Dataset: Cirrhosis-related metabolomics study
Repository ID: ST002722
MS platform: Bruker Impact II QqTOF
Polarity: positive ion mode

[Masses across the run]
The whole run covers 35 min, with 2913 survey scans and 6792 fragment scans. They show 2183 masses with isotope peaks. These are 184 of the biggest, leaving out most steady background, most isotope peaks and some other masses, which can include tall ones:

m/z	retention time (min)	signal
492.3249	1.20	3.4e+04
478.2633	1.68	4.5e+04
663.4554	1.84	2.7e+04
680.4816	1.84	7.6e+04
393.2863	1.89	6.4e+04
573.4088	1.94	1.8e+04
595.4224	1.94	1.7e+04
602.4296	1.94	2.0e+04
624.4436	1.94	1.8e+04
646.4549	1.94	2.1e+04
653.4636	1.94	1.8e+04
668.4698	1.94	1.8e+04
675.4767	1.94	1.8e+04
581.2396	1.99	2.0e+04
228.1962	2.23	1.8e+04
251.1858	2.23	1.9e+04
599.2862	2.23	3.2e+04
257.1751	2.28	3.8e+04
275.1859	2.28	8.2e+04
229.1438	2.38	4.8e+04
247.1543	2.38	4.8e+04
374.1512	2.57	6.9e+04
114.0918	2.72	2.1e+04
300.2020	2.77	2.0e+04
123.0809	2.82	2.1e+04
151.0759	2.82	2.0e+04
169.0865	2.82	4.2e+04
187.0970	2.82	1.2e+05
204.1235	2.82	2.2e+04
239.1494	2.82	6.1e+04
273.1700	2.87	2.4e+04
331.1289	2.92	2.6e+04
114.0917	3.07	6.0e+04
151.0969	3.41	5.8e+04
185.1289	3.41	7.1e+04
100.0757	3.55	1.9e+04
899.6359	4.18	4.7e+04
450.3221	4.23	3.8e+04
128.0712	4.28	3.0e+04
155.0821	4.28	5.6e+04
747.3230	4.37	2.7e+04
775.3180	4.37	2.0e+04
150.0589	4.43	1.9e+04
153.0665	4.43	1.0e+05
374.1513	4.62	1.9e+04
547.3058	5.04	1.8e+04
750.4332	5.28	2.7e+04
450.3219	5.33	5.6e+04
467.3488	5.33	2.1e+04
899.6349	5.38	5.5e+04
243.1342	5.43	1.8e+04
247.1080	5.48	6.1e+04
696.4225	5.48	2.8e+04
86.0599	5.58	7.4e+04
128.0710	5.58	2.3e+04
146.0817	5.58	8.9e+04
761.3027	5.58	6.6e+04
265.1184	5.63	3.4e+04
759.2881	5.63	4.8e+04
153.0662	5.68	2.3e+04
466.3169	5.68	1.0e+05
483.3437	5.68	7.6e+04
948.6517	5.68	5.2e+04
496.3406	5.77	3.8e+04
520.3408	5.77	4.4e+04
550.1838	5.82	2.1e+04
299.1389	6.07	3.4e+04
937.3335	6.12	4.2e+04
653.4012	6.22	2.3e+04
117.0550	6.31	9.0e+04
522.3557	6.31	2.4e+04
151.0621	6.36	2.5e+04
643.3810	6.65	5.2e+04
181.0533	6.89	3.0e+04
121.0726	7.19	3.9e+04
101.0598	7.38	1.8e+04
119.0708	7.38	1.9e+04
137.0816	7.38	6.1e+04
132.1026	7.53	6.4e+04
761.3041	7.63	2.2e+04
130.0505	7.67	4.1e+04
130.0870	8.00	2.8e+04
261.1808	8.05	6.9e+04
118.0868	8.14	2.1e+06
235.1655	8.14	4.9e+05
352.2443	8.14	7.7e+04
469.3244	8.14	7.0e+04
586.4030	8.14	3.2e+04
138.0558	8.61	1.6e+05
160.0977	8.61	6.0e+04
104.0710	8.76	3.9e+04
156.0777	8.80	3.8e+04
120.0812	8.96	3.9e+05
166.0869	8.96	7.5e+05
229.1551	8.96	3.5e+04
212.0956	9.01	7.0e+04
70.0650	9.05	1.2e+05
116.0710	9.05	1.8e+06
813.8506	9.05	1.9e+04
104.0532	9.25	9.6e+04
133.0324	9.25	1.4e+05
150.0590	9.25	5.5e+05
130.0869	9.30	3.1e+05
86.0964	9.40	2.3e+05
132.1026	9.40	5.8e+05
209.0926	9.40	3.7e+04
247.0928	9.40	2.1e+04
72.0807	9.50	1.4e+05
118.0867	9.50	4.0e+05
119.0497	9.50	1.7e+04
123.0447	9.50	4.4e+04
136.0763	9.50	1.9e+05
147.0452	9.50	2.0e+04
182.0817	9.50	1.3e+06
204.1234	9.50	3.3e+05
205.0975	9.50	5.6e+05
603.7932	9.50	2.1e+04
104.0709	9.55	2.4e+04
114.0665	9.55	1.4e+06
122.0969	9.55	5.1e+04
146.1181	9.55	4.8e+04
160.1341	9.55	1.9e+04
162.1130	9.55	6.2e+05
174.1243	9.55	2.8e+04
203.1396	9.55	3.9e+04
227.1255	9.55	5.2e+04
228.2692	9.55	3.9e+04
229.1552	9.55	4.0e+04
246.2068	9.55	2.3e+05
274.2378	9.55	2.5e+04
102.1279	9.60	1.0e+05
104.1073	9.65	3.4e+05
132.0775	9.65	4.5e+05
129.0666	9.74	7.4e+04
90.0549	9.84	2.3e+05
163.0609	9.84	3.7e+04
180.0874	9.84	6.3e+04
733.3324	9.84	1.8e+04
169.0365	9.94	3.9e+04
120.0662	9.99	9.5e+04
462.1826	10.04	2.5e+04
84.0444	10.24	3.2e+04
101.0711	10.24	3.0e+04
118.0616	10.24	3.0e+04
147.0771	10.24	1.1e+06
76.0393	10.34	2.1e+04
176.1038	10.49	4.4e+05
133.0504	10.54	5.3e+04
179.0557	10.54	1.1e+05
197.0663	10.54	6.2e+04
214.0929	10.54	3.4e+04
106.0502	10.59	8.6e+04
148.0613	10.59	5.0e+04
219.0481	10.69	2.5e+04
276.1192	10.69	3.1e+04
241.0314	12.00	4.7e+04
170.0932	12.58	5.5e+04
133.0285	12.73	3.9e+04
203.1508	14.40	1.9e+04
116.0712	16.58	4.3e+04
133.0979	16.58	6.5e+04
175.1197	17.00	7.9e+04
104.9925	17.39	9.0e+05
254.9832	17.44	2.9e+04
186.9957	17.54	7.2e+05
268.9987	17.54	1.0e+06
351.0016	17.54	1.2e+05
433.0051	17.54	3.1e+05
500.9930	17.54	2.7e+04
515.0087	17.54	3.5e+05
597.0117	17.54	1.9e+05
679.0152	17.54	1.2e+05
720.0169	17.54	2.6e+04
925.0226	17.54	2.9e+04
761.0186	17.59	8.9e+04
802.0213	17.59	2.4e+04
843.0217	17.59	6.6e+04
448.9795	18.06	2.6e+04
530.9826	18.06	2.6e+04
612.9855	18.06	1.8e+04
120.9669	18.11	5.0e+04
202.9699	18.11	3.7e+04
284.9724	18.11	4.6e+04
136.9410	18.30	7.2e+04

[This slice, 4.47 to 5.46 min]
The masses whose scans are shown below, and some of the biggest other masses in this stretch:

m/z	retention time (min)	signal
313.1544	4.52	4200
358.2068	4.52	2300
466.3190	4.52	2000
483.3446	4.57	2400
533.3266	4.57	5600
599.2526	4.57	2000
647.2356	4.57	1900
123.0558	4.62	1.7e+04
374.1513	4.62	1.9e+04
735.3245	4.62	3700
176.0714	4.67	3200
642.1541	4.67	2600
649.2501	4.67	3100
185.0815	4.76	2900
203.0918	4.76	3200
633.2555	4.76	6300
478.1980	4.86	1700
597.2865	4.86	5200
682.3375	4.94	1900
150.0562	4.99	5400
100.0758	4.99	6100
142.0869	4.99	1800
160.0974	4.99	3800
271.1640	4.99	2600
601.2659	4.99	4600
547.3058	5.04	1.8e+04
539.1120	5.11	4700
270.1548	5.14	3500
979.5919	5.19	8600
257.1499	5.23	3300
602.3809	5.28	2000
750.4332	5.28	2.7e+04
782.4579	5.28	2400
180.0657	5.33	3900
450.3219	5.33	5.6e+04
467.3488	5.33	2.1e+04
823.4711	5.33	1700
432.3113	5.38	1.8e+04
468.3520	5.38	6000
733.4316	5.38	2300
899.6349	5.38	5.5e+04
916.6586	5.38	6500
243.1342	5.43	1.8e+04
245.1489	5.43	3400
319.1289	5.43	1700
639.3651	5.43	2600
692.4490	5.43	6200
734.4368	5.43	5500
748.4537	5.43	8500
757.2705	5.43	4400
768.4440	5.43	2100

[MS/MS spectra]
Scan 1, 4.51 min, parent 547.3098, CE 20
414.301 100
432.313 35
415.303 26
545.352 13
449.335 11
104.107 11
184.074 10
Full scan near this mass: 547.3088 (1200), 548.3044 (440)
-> Tentative composition C26H47N2O8S+. Likely class: Steroids and steroid derivatives. This scan alone may not settle the call.
Assigned peaks: m/z 104.107 C5H14NO+ | m/z 414.301 C23H44NO3S+ | m/z 432.313 C23H46NO4S+
Candidates for C26H43NO8S [M+NH4]+, with the chance of each: CC(CCC(=O)NCC(=O)O)C1CCC2C3C(O)CC4CC(OS(=O)(=O)O)CCC4(C)C3CCC12C: 0.04 | glycochenodeoxycholic acid 7-sulfate, CC(CCC(=O)NCC(=O)O)C1CCC2C3C(OS(=O)(=O)O)CC4CC(O)CCC4(C)C3CCC12C: 0.03 | glycodeoxycholic acid 3-sulfate, CC(CCC(=O)NCC(=O)O)C1CCC2C3CCC4CC(OS(=O)(=O)O)CCC4(C)C3CC(O)C12C: 0.03 | not listed: 0.90

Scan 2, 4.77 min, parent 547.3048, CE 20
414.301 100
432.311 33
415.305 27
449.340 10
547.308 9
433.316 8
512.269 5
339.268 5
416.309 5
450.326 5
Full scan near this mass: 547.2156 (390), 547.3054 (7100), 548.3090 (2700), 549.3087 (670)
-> Likely formula C26H43NO8S ([M+NH4]+, ion C26H47N2O8S+). Likely class: Steroids and steroid derivatives.
Assigned peaks: m/z 449.340 C26H45N2O4+ | m/z 450.326 C26H44NO5+ | m/z 512.269 C26H42NO7S+ | m/z 547.308 precursor
Candidates for C26H43NO8S [M+NH4]+, with the chance of each: CC(CCC(=O)NCC(=O)O)C1CCC2C3C(O)CC4CC(OS(=O)(=O)O)CCC4(C)C3CCC12C: 0.06 | glycochenodeoxycholic acid 7-sulfate, CC(CCC(=O)NCC(=O)O)C1CCC2C3C(OS(=O)(=O)O)CC4CC(O)CCC4(C)C3CCC12C: 0.05 | glycodeoxycholic acid 3-sulfate, CC(CCC(=O)NCC(=O)O)C1CCC2C3CCC4CC(OS(=O)(=O)O)CCC4(C)C3CC(O)C12C: 0.04 | not listed: 0.85

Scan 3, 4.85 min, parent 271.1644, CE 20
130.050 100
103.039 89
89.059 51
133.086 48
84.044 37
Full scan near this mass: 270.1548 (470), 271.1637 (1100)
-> Likely formula C13H22N2O4 ([M+H]+, ion C13H23N2O4+). Likely class: Carboxylic acids and derivatives. This scan alone may not settle the call.
Assigned peaks: m/z 84.044 C4H6NO+ | m/z 89.059 C4H9O2+ | m/z 103.039 C4H7O3+ | m/z 130.050 C5H8NO3+ | m/z 133.086 C6H13O3+

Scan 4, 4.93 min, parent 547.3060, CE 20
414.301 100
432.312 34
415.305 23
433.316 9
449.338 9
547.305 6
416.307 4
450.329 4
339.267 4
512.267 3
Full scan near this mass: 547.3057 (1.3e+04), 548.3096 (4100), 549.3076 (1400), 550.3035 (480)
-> Likely formula C26H43NO8S ([M+NH4]+, ion C26H47N2O8S+). Likely class: Steroids and steroid derivatives.
Assigned peaks: m/z 414.301 C23H44NO3S+ | m/z 432.312 C23H46NO4S+ | m/z 449.338 C26H45N2O4+ | m/z 547.305 precursor
Candidates for C26H43NO8S [M+NH4]+, with the chance of each: CC(CCC(=O)NCC(=O)O)C1CCC2C3C(O)CC4CC(OS(=O)(=O)O)CCC4(C)C3CCC12C: 0.06 | glycochenodeoxycholic acid 7-sulfate, CC(CCC(=O)NCC(=O)O)C1CCC2C3C(OS(=O)(=O)O)CC4CC(O)CCC4(C)C3CCC12C: 0.05 | glycodeoxycholic acid 3-sulfate, CC(CCC(=O)NCC(=O)O)C1CCC2C3CCC4CC(OS(=O)(=O)O)CCC4(C)C3CC(O)C12C: 0.04 | not listed: 0.85

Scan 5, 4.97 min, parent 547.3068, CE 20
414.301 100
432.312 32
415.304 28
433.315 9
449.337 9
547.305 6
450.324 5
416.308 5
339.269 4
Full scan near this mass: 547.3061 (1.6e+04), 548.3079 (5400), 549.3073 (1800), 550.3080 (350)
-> Likely formula C26H43NO8S ([M+NH4]+, ion C26H47N2O8S+). Likely class: Steroids and steroid derivatives.
Assigned peaks: m/z 414.301 C23H44NO3S+ | m/z 449.337 C26H45N2O4+ | m/z 450.324 C26H44NO5+ | m/z 547.305 precursor
Candidates for C26H43NO8S [M+NH4]+, with the chance of each: CC(CCC(=O)NCC(=O)O)C1CCC2C3C(O)CC4CC(OS(=O)(=O)O)CCC4(C)C3CCC12C: 0.06 | glycochenodeoxycholic acid 7-sulfate, CC(CCC(=O)NCC(=O)O)C1CCC2C3C(OS(=O)(=O)O)CC4CC(O)CCC4(C)C3CCC12C: 0.05 | glycodeoxycholic acid 3-sulfate, CC(CCC(=O)NCC(=O)O)C1CCC2C3CCC4CC(OS(=O)(=O)O)CCC4(C)C3CC(O)C12C: 0.04 | not listed: 0.85

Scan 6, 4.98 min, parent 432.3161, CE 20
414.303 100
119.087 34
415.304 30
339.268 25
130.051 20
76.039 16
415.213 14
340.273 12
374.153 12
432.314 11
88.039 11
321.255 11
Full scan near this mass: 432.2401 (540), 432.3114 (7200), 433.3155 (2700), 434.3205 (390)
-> Mass differences fit H2O to 414.303. Fragments with one fitting formula: 119.087 C9H11+, 88.039 C3H6NO2+, 76.039 C2H6NO2+. No confident formula. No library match.

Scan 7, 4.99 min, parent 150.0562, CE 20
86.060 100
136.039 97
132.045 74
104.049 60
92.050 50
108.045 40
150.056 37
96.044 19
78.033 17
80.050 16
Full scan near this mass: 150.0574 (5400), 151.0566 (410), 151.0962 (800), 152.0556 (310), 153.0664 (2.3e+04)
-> Tentative composition C8H8NO2+.
Assigned peaks: m/z 78.033 C5H4N+ | m/z 80.050 C5H6N+ | m/z 92.050 C6H6N+ | m/z 96.044 C5H6NO+ | m/z 104.049 C7H6N+ | m/z 108.045 C6H6NO+ | m/z 132.045 C8H6NO+ | m/z 136.039 C7H6NO2+ | m/z 150.056 precursor

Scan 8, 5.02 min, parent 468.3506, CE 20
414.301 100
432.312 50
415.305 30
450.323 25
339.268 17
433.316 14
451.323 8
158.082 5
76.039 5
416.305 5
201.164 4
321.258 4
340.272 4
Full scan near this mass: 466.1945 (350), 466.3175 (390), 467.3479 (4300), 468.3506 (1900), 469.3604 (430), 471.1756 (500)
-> Likely Glycoursodeoxycholic acid, CC(CCC(=O)NCC(=O)O)C1CCC2C3C(O)CC4CC(O)CCC4(C)C3CCC12C or a close isomer (C26H43NO5, [M+NH4]+). Likely class: Steroids and steroid derivatives. What was isolated is the M+1 isotope of that ion.

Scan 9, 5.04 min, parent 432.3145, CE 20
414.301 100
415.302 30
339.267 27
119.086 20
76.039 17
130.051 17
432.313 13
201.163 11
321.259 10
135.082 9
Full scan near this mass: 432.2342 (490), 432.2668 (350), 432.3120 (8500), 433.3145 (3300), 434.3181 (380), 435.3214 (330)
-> Tentative composition C26H42NO4+. Another ion of the same compound would help confirm this.
Assigned peaks: m/z 76.039 C2H6NO2+ | m/z 119.086 C9H11+ | m/z 130.051 C5H8NO3+ | m/z 135.082 C9H11O+ | m/z 201.163 C15H21+ | m/z 321.259 C24H33+ | m/z 339.267 C24H35O+ | m/z 414.301 C26H40NO3+ | m/z 432.313 precursor

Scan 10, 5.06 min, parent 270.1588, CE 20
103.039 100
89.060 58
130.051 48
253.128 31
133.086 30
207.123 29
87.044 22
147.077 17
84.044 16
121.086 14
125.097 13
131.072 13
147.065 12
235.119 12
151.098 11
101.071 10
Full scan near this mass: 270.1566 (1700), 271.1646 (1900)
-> Fragments with one fitting formula: 121.086 C5H13O3+, 101.071 C4H9N2O+, 89.060 C4H9O2+. Possible markers: 89.060 (polyethylene glycol unit). No confident formula. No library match.

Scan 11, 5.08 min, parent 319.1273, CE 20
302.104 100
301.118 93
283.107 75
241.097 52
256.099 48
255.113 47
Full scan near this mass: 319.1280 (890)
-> Likely formula C16H18N2O5 ([M+H]+, ion C16H19N2O5+).
Assigned peaks: m/z 241.097 C14H13N2O2+ | m/z 255.113 C15H15N2O2+ | m/z 256.099 C15H14NO3+ | m/z 283.107 C16H15N2O3+ | m/z 301.118 C16H17N2O4+ | m/z 302.104 C16H16NO5+
Candidates for C16H18N2O5 [M+H]+, with the chance of each: C=CC1=C(C)C(=O)NC1(O)C=C1NC(=O)C(CCC(=O)O)=C1C: 0.19 | C=CC1=C(C)C(=O)NC1=CC1(O)NC(=O)C(CCC(=O)O)=C1C: 0.08 | C=CC1=C(C)C(O)(C=C2NC(=O)C(CCC(=O)O)=C2C)NC1=O: 0.06 | not listed: 0.67

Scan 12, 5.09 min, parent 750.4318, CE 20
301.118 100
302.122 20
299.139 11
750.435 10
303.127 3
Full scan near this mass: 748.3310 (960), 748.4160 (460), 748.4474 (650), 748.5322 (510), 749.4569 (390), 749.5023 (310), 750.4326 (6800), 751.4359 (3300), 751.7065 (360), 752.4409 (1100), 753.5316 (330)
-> Tentative formulas, best first: C38H66NNaO10P+, score 0.11. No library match.

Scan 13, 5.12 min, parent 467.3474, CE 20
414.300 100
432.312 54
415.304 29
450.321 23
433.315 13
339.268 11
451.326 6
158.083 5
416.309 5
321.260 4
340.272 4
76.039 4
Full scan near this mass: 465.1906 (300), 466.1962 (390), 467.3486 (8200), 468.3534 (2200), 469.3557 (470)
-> Tentative: Glycoursodeoxycholic acid (C26H43NO5, [M+NH4]+), CC(CCC(=O)NCC(=O)O)C1CCC2C3C(O)CC4CC(O)CCC4(C)C3CCC12C, or a close isomer. Class: Lipids and lipid-like molecules > Steroids and steroid derivatives.
Assigned peaks: m/z 76.039 C2H6NO2+ | m/z 158.083 C7H12NO3+ | m/z 321.260 C24H33+ | m/z 414.300 C26H40NO3+ | m/z 432.312 C26H42NO4+ | m/z 450.321 C26H44NO5+

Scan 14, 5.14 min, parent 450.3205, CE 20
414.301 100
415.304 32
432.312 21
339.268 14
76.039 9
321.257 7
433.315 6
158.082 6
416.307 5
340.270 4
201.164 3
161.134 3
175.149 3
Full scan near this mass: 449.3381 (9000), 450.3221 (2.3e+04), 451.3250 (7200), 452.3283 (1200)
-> Appears at about the same time as scan 13, and together they fit one molecule, C26H43NO5, as [M+NH4]+ there and [M+H]+ here. Putatively Glycoursodeoxycholic acid (C26H43NO5, [M+H]+): CC(CCC(=O)NCC(=O)O)C1CCC2C3C(O)CC4CC(O)CCC4(C)C3CCC12C Could also be Glycohyodeoxycholic acid (CC(CCC(=O)NCC(=O)O)C1CCC2C3CC(O)C4CC(O)CCC4(C)C3CCC12C). Compound class: Lipids and lipid-like molecules > Steroids and steroid derivatives.
Assigned peaks: m/z 76.039 C2H6NO2+ | m/z 158.082 C7H12NO3+ | m/z 201.164 C15H21+ | m/z 321.257 C24H33+ | m/z 339.268 C24H35O+ | m/z 414.301 C26H40NO3+ | m/z 432.312 C26H42NO4+

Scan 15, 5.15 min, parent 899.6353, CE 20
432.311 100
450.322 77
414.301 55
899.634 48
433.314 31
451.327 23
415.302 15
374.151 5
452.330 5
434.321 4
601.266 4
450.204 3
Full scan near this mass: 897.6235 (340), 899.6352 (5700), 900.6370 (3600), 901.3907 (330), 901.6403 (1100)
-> Appears at about the same time as scan 14, and the two masses fit one molecule, C26H43NO5, as [M+H]+ there and [2M+H]+ here. So this ion is probably C52H87N2O10+.
Assigned peaks: m/z 414.301 C26H40NO3+ | m/z 432.311 C26H42NO4+ | m/z 450.322 C26H44NO5+ | m/z 899.634 precursor

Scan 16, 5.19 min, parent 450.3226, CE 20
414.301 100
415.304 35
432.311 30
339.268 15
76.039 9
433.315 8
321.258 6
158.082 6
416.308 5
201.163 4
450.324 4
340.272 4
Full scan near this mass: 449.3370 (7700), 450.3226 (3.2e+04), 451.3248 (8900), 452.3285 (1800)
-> Elutes with scan 13, and the two masses fit one molecule, C26H43NO5, as [M+NH4]+ there and [M+H]+ here. C26H43NO5, seen as [M+H]+. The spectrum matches Glycoursodeoxycholic acid, C1C(O)CCC2(C)C1CC(O)C1C2CCC2(C)C(C(C)CCC(=O)NCC(=O)O)CCC12 (MSI level 2). The spectrum does not separate it from Glycohyodeoxycholic acid (CC(CCC(=O)NCC(=O)O)C1CCC2C3CC(O)C4CC(O)CCC4(C)C3CCC12C). Belongs to Steroids and steroid derivatives.
Assigned peaks: m/z 158.082 C7H12NO3+ | m/z 201.163 C15H21+ | m/z 321.258 C24H33+ | m/z 339.268 C24H35O+ | m/z 414.301 C26H40NO3+ | m/z 432.311 C26H42NO4+ | m/z 450.324 precursor

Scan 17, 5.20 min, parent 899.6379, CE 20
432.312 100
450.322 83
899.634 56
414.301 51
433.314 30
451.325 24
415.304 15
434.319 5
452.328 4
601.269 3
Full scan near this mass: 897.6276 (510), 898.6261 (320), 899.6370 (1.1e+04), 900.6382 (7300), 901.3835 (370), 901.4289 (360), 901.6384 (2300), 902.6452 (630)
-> Elutes with scan 14, and the two masses fit one molecule, C26H43NO5, as [M+H]+ there and [2M+H]+ here. The ion is then C52H87N2O10+.
Assigned peaks: m/z 414.301 C26H40NO3+ | m/z 432.312 C26H42NO4+ | m/z 450.322 C26H44NO5+ | m/z 899.634 precursor

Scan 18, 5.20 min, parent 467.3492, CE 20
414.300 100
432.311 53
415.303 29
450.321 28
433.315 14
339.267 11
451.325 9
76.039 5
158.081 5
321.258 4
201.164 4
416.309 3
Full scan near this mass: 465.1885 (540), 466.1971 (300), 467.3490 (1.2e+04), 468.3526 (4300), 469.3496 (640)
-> Elutes with scan 14, and the two masses fit one molecule, C26H43NO5, as [M+H]+ there and [M+NH4]+ here. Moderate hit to Glycoursodeoxycholic acid, C12CC(O)CCC1(C)C1CCC3(C)C(C(C)CCC(=O)NCC(=O)O)CCC3C1C(O)C2; C26H43NO5 as [M+NH4]+. The formula is firmer than the structure. Compound class: Steroids and steroid derivatives.
Assigned peaks: m/z 76.039 C2H6NO2+ | m/z 158.081 C7H12NO3+ | m/z 201.164 C15H21+ | m/z 321.258 C24H33+ | m/z 414.300 C26H40NO3+ | m/z 432.311 C26H42NO4+ | m/z 450.321 C26H44NO5+

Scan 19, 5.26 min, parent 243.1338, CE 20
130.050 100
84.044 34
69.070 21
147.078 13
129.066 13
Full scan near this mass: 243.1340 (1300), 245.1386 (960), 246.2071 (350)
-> Likely formula C11H18N2O4 ([M+H]+, ion C11H19N2O4+). Likely class: Carboxylic acids and derivatives.
Assigned peaks: m/z 69.070 C5H9+ | m/z 84.044 C4H6NO+ | m/z 129.066 C5H9N2O2+ | m/z 130.050 C5H8NO3+ | m/z 147.078 C5H11N2O3+
Candidates for C11H18N2O4 [M+H]+, with the chance of each: C=CCCCC(=O)NC(CCC(N)=O)C(=O)O (in silico): 0.11 | not listed: 0.89

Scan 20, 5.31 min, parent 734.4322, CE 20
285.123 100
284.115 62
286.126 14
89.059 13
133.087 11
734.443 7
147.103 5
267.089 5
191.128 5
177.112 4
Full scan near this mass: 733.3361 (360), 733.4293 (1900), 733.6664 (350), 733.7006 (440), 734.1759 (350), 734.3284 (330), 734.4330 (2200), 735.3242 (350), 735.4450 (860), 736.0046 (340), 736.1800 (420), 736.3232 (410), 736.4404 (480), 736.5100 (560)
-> Fragments with one fitting formula: 89.059 C4H9O2+. Tentative formulas, best first: C36H64NO14+, score 0.18. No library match.

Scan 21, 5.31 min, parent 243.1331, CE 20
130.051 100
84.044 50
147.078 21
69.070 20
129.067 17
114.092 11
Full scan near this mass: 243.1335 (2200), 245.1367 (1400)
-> Composition C11H19N2O4+; not identified further. Likely class: Carboxylic acids and derivatives.
Assigned peaks: m/z 69.070 C5H9+ | m/z 84.044 C4H6NO+ | m/z 114.092 C6H12NO+ | m/z 129.067 C5H9N2O2+ | m/z 130.051 C5H8NO3+ | m/z 147.078 C5H11N2O3+

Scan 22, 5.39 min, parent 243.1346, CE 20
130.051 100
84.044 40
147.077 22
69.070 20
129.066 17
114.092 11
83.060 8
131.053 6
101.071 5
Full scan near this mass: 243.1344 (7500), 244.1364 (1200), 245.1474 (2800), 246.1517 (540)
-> Composition C11H19N2O4+; not identified further. Likely class: Carboxylic acids and derivatives.
Assigned peaks: m/z 69.070 C5H9+ | m/z 83.060 C4H7N2+ | m/z 84.044 C4H6NO+ | m/z 101.071 C4H9N2O+ | m/z 114.092 C6H12NO+ | m/z 129.066 C5H9N2O2+ | m/z 130.051 C5H8NO3+ | m/z 147.077 C5H11N2O3+

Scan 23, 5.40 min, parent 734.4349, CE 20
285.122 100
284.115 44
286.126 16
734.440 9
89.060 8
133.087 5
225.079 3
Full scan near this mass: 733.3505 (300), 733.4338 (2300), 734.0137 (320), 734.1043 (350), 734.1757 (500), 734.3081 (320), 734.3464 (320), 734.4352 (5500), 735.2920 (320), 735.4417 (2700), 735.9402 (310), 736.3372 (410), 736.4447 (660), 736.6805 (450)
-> Fragments with one fitting formula: 89.060 C4H9O2+. Tentative formulas, best first: C36H64NO14+, score 0.17. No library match.

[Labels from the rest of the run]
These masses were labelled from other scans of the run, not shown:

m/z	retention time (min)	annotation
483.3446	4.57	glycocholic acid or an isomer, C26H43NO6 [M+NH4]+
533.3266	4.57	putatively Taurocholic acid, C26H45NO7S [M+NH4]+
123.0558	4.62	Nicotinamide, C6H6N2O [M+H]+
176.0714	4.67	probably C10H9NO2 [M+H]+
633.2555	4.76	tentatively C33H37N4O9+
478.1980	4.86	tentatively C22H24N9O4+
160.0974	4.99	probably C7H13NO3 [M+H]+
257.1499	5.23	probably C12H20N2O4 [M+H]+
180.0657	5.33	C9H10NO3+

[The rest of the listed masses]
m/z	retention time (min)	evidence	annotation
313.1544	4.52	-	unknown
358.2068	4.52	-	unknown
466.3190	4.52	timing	probably [M+H]+ of the molecule that gives 483.3446 (glycocholic acid or an isomer)
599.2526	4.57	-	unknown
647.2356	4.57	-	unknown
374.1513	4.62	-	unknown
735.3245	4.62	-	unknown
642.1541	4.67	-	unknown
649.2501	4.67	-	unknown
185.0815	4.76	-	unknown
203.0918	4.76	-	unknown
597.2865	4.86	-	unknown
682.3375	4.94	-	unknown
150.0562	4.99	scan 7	tentatively C8H8NO2+
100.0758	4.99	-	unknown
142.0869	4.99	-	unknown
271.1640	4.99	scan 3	probably C13H22N2O4 [M+H]+
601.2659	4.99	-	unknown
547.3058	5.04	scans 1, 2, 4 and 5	probably C26H43NO8S [M+NH4]+
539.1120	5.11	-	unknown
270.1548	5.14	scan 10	unknown
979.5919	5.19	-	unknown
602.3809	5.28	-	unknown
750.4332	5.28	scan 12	unknown
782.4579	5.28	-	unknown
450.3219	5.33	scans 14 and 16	putatively Glycoursodeoxycholic acid or an isomer, C26H43NO5 [M+H]+
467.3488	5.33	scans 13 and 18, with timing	probably [M+NH4]+ of the molecule that gives 450.3219 (putatively Glycoursodeoxycholic acid or an isomer)
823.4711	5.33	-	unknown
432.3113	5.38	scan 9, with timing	probably [M+H-H2O]+ of the molecule that gives 450.3219 (putatively Glycoursodeoxycholic acid or an isomer)
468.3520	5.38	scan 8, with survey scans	probably an isotope peak of 467.3488
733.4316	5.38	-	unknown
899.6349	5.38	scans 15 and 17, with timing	probably [2M+H]+ of the molecule that gives 450.3219 (putatively Glycoursodeoxycholic acid or an isomer)
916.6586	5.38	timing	probably [2M+NH4]+ of the molecule that gives 450.3219 (putatively Glycoursodeoxycholic acid or an isomer)
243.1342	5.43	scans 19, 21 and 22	probably C11H18N2O4 [M+H]+
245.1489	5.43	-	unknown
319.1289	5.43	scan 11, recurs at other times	probably C16H18N2O5 [M+H]+ (perhaps background, or a peak's tail)
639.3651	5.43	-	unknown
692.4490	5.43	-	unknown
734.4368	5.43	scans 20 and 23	unknown
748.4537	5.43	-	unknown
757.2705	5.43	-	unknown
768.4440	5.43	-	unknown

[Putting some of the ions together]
- At 4.57 min, 2 masses probably come from one molecule, glycocholic acid or an isomer (C26H43NO6): 483.3446 [M+NH4]+ and 466.3190 [M+H]+.
- At 5.33 min, 5 masses probably come from one molecule, putatively Glycoursodeoxycholic acid or an isomer (C26H43NO5): 450.3219 [M+H]+, 467.3488 [M+NH4]+, 432.3113 [M+H-H2O]+, 899.6349 [2M+H]+ and 916.6586 [2M+NH4]+.